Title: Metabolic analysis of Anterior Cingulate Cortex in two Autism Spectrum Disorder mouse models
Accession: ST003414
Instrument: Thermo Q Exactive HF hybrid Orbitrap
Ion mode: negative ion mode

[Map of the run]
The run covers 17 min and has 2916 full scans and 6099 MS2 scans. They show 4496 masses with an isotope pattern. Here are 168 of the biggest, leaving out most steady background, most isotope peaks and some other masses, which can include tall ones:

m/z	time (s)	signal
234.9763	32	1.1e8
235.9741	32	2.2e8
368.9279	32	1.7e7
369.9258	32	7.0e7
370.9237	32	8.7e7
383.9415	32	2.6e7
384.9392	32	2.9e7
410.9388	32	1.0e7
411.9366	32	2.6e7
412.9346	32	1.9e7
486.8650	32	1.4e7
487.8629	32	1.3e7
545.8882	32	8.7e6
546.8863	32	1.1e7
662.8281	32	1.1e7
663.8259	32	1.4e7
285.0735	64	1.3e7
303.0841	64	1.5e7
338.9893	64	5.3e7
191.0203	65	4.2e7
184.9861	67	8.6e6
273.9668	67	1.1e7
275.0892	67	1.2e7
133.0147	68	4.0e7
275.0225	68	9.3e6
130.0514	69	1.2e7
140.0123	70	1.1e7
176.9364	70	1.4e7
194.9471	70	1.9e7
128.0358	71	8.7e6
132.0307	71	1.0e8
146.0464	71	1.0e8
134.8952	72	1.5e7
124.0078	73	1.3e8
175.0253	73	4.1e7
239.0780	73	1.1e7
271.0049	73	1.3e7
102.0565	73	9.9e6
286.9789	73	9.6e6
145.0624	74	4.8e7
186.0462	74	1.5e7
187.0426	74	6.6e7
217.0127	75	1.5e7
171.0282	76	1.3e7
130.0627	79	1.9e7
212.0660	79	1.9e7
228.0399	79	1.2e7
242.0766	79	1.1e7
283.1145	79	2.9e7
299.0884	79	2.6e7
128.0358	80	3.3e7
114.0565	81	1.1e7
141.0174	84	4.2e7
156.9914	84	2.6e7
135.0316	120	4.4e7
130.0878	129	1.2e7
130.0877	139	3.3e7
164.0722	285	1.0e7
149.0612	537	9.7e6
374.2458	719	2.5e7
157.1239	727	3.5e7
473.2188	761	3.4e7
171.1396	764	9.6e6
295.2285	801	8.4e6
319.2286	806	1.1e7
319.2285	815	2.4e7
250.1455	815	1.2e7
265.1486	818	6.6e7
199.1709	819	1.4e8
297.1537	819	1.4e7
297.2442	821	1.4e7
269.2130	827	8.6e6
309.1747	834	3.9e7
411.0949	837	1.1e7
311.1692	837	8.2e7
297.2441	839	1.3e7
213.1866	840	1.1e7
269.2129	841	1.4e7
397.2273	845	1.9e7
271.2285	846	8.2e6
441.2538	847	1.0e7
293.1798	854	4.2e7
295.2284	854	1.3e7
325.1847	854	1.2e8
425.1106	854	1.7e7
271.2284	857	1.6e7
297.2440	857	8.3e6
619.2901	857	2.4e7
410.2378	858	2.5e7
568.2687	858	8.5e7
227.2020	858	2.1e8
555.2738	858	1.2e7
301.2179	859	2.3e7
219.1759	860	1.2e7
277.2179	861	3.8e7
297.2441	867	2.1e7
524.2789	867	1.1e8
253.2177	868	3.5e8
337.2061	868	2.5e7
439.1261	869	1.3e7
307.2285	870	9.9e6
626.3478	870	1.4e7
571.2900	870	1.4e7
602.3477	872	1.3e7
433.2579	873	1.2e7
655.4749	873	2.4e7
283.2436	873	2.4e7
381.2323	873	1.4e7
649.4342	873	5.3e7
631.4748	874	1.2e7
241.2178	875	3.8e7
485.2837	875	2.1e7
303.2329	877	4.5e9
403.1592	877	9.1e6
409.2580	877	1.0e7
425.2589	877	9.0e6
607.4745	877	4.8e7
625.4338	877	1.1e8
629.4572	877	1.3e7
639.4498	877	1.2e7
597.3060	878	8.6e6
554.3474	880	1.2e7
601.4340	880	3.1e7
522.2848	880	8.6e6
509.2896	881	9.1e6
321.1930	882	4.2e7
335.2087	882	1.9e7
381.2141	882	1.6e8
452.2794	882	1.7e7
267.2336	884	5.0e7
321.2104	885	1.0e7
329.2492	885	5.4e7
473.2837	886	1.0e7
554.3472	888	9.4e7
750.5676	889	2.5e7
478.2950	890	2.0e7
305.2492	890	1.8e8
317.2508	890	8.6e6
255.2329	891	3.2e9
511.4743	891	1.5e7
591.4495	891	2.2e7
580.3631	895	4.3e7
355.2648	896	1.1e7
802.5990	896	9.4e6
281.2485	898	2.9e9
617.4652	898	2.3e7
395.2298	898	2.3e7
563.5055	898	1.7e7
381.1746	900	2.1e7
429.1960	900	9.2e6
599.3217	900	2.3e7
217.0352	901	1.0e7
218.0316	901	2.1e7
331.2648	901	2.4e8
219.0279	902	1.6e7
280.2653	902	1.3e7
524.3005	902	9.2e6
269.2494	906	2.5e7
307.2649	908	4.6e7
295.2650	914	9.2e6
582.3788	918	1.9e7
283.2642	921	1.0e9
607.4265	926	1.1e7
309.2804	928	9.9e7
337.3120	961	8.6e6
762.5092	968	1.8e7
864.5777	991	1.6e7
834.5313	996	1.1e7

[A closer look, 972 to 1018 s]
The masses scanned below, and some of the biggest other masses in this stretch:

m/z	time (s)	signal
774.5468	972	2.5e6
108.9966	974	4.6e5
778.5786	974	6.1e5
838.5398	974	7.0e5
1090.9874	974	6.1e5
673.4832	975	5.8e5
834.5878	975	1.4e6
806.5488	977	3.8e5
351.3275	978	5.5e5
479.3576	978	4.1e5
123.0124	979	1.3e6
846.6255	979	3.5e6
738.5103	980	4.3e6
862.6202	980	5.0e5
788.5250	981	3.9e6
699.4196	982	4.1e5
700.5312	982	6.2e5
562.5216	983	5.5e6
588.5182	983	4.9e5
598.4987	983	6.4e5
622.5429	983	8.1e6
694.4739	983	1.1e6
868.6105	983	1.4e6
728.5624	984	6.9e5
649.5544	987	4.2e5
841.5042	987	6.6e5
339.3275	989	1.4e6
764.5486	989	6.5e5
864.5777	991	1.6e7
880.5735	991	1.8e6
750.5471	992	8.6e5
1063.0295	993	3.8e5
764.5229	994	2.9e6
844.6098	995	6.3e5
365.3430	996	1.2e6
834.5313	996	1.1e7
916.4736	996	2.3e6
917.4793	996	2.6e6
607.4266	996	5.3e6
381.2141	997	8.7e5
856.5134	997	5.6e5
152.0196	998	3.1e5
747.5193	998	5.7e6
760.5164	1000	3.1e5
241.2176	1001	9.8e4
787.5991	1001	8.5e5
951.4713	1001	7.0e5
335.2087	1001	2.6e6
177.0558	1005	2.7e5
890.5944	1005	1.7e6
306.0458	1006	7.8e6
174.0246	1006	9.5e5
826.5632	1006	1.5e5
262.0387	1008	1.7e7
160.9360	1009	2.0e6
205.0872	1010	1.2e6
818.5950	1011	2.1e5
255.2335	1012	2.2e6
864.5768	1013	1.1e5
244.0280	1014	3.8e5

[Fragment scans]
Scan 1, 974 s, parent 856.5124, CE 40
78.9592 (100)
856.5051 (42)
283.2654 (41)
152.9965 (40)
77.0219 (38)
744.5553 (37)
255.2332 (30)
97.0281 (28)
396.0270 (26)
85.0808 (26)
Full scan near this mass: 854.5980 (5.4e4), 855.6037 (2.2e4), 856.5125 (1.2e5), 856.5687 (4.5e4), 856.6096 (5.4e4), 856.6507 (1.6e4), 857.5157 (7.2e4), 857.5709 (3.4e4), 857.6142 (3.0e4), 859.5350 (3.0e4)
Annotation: A weak lead: PS 42:9, C48H76NO10P, [M-H]-. A better scan would help confirm this.
Peak formulas, by exact mass:
m/z 396.0270 C16H13O10P-•
m/z 283.2654 C18H35O2-
m/z 255.2332 C16H31O2-
m/z 152.9965 C3H6O5P-
m/z 78.9592 O3P-

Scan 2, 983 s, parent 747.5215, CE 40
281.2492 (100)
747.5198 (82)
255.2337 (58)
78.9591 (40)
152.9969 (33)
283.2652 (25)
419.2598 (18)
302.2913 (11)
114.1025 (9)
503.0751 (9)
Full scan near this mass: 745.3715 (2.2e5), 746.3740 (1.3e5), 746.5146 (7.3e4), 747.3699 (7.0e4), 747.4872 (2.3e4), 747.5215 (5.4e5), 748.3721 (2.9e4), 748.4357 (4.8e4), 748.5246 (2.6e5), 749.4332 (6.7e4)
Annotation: [M-H]- of PG 16:0_18:1, C40H77O10P (rule-based lipid annotation).
Peak formulas, by exact mass:
m/z 747.5198 C40H76O10P- precursor
m/z 283.2652 C18H35O2-
m/z 281.2492 C18H33O2-
m/z 255.2337 C16H31O2-
m/z 152.9969 C3H6O5P-
m/z 78.9591 O3P-

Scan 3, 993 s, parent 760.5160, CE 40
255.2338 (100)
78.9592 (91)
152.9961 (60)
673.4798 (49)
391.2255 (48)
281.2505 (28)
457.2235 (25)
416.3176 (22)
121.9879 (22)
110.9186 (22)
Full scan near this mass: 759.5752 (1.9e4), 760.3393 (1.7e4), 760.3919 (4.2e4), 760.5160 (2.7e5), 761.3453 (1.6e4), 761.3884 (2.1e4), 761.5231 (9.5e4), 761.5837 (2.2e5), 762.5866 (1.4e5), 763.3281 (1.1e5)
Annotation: phosphatidylserine; PS 16:0_18:1; C40H76NO10P; [M-H]-. Double-bond positions are not determined.
Peak formulas, by exact mass:
m/z 457.2235 C19H38O10P-
m/z 416.3176 C26H42NO3-
m/z 391.2255 C19H36O6P-
m/z 255.2338 C16H31O2-
m/z 152.9961 C3H6O5P-
m/z 78.9592 O3P-

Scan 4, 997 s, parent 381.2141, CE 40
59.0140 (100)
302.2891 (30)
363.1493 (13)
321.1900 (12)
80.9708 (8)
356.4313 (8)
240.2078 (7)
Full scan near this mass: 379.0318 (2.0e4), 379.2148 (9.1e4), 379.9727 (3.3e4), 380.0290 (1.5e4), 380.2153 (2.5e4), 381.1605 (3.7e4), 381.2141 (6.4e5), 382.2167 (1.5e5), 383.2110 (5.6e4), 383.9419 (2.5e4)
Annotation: Candidate ion formulas, none certain: C17H33O9- 0.15. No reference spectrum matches.

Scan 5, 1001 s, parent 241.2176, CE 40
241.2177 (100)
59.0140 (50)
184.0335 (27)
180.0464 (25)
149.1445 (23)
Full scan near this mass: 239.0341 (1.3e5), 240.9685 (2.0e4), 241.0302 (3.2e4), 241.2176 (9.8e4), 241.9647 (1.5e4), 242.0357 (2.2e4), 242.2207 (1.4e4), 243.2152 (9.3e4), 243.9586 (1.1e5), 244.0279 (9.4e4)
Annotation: Best ion formula, uncertain: C15H29O2-.

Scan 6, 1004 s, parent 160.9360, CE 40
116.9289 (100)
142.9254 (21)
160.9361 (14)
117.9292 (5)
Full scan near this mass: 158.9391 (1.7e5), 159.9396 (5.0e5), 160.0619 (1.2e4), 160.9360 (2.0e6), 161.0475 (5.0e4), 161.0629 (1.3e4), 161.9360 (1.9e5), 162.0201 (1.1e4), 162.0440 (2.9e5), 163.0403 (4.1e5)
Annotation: Reads as inorganic or metal-containing ion.

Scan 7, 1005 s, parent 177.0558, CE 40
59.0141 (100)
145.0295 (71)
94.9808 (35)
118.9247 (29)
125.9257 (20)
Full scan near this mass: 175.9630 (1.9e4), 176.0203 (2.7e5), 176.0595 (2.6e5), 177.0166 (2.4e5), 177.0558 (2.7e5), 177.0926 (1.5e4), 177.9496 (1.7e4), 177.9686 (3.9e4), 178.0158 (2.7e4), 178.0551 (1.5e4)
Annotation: Best ion formula, uncertain: C10H9O3-. The spectrum may be mixed.
Peak formulas, by exact mass:
m/z 145.0295 C9H5O2- loss of CH4O
m/z 59.0141 C2H3O2- loss of C8H6O

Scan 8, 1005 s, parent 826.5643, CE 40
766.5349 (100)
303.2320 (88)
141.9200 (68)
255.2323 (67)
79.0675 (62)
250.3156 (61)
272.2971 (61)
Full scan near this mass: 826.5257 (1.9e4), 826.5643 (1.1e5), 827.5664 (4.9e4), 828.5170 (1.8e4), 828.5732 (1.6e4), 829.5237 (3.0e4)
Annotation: Best ion formula, uncertain: C45H81NO10P-.

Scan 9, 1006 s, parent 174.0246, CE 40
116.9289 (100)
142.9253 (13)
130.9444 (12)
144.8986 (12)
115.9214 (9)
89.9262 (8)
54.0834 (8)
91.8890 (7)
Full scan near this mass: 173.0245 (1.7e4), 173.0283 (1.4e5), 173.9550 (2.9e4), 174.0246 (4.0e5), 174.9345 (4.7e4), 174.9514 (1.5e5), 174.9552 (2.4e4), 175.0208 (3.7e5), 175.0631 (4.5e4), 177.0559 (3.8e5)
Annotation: Reads as inorganic or metal-containing ion.

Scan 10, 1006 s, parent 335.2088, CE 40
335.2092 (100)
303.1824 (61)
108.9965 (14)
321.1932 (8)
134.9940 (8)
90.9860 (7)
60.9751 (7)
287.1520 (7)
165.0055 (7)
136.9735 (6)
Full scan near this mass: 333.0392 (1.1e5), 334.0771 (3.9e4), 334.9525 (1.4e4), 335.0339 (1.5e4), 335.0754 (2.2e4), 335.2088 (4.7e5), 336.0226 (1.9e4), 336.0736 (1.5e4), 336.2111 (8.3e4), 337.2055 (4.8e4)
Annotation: Precursor loses CH4O to 303.1824. Candidate ion formulas, none certain: C16H31O7- 0.79. If right, neutral C16H32O7, [M-H]-. Assuming C16H31O7-: peaks explained: 321.1932 C15H29O7-, 303.1824 C15H27O6-, 165.0055 C4H5O7-, 134.9940 C3H3O6-. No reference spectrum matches.

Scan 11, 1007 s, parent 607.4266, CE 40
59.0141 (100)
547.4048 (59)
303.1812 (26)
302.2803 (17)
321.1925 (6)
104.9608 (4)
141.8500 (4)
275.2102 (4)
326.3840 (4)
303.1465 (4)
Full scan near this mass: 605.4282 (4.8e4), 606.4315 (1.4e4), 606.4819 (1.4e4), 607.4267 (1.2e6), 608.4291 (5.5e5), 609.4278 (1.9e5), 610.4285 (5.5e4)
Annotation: Precursor loses C2H4O2 to 547.4048. Formula: undetermined. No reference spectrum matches.

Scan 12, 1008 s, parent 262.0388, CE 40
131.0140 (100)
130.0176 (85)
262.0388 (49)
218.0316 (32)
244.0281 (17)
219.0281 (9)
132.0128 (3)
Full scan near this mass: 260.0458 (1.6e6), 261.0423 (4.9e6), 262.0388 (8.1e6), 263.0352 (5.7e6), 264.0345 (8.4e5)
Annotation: Reads as metal adduct ion.

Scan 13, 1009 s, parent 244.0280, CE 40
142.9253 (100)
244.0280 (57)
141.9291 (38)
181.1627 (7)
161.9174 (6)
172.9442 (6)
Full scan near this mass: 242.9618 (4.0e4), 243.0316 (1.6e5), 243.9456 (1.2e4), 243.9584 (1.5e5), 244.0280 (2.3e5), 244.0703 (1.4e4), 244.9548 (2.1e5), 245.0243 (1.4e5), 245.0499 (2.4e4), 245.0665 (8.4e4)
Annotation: Reads as inorganic or metal-containing ion.

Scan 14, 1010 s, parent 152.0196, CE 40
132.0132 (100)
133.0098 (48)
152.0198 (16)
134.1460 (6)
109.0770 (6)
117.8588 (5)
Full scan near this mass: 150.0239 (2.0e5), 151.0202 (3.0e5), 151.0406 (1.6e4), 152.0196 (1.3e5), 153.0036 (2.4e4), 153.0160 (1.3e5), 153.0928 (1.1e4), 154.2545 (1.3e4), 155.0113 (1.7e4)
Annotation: Precursor loses HF to 132.0132. Formula: undetermined. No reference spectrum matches.

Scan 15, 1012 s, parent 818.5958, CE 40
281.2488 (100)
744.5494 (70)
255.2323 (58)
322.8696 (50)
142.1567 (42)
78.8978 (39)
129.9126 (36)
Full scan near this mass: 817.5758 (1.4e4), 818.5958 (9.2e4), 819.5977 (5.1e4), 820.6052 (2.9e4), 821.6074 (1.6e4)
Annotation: Likely formula C42H82NO8P ([M+CH3COO]-, ion C44H85NO10P-).

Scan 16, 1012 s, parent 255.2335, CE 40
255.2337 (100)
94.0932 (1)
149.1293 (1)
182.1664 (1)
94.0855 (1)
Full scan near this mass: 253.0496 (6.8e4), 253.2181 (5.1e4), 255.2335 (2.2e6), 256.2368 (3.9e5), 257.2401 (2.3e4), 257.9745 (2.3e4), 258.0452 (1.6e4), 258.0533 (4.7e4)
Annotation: Best ion formula, uncertain: C16H31O2-. Possibly formed in the source.

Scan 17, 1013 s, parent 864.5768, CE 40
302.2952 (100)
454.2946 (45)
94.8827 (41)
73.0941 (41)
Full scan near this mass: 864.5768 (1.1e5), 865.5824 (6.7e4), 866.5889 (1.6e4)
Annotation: Composition C48H83NO10P-; not identified further. A better scan would help confirm this.

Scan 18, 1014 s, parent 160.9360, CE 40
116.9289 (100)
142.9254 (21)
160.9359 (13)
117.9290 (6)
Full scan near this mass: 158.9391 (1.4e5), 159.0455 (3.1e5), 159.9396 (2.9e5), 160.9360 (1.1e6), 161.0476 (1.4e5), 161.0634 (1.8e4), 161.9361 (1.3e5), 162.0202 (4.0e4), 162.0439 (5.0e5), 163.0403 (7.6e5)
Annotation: Reads as inorganic or metal-containing ion.

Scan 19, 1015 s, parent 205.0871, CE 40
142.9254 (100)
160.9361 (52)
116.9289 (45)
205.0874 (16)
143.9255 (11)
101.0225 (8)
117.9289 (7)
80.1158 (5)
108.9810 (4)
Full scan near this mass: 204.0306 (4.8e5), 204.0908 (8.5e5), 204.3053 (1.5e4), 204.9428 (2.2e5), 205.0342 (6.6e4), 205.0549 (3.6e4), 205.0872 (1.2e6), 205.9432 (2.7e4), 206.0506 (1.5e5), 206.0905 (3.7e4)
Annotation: Reads as inorganic or metal-containing ion.

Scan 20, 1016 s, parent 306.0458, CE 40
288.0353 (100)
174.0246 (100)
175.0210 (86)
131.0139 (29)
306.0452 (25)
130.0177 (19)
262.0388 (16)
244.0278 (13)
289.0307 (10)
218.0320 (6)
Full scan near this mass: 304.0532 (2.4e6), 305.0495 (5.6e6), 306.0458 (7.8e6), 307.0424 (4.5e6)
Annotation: Precursor loses H2O to 288.0353. Candidate ion formulas, none certain: C14H10ClFN3O2- 0.08. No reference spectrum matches.

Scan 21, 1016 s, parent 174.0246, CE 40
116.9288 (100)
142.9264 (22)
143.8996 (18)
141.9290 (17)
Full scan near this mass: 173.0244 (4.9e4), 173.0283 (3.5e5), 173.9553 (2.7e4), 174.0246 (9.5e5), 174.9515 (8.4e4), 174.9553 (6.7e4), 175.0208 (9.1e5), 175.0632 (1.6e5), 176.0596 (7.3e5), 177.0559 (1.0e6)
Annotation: Reads as inorganic or metal-containing ion.

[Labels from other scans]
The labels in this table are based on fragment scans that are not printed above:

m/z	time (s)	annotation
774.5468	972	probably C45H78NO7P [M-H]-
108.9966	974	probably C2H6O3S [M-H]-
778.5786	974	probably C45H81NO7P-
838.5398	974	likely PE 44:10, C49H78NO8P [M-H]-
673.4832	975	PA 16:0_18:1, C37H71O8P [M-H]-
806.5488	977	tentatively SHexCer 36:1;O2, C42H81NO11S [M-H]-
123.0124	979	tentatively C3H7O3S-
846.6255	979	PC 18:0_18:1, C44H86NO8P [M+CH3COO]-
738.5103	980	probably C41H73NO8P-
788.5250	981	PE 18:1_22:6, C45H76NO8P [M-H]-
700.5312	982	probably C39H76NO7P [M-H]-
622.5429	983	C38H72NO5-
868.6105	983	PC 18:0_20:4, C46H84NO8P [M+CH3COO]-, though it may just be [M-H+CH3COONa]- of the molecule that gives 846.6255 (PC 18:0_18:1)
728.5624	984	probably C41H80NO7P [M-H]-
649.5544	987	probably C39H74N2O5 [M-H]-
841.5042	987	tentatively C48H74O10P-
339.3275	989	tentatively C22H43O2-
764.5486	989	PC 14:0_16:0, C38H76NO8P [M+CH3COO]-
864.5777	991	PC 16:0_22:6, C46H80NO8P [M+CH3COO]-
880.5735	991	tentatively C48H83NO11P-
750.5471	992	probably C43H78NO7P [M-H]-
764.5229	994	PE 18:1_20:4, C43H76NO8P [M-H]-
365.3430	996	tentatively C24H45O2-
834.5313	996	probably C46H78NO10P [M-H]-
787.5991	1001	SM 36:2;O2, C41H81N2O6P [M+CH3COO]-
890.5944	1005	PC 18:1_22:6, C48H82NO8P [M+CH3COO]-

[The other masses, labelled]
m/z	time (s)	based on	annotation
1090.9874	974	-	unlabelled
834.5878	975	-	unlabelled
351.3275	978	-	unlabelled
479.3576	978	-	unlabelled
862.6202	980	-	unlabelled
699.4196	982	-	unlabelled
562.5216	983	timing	probably [M-H]- of the molecule that gives 622.5429 (C36H69NO3)
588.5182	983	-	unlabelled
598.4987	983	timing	probably [M+Cl]- of the molecule that gives 622.5429 (C36H69NO3)
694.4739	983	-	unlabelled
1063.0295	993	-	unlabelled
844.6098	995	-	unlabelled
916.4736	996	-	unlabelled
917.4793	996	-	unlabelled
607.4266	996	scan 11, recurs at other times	unlabelled (perhaps background, or a peak's tail)
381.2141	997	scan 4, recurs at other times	unlabelled (perhaps background, or a peak's tail)
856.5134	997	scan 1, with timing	tentatively PS 42:9, C48H76NO10P [M-H]-, though it may just be [M+Na-2H]- of the molecule that gives 834.5313 (C46H78NO10P)
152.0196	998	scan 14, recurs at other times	unlabelled (perhaps background, or a peak's tail)
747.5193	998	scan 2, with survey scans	probably an isotope peak of 746.5151, and not the ion that its scan alone suggests
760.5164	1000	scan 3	PS 16:0_18:1, C40H76NO10P [M-H]-
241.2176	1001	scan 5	tentatively C15H29O2-
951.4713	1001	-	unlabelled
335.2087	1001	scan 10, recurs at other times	unlabelled (perhaps background, or a peak's tail)
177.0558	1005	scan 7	tentatively C10H9O3- (the spectrum may be mixed)
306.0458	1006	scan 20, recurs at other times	unlabelled (perhaps background, or a peak's tail)
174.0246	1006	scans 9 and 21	probably an inorganic or metal-containing ion
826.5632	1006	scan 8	tentatively C45H81NO10P-
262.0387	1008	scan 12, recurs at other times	probably a metal adduct ion (perhaps background, or a peak's tail)
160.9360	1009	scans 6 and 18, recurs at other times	probably an inorganic or metal-containing ion (perhaps background, or a peak's tail)
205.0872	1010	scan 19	probably an inorganic or metal-containing ion
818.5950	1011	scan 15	probably C42H82NO8P [M+CH3COO]-
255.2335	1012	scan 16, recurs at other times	tentatively C16H31O2- (perhaps background, or a peak's tail)
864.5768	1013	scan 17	probably C48H83NO10P-
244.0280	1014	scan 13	probably an inorganic or metal-containing ion

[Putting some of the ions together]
- At 983 s, 3 masses probably come from one molecule, C36H69NO3: 622.5429 [M+CH3COO]-, 562.5216 [M-H]- and 598.4987 [M+Cl]-.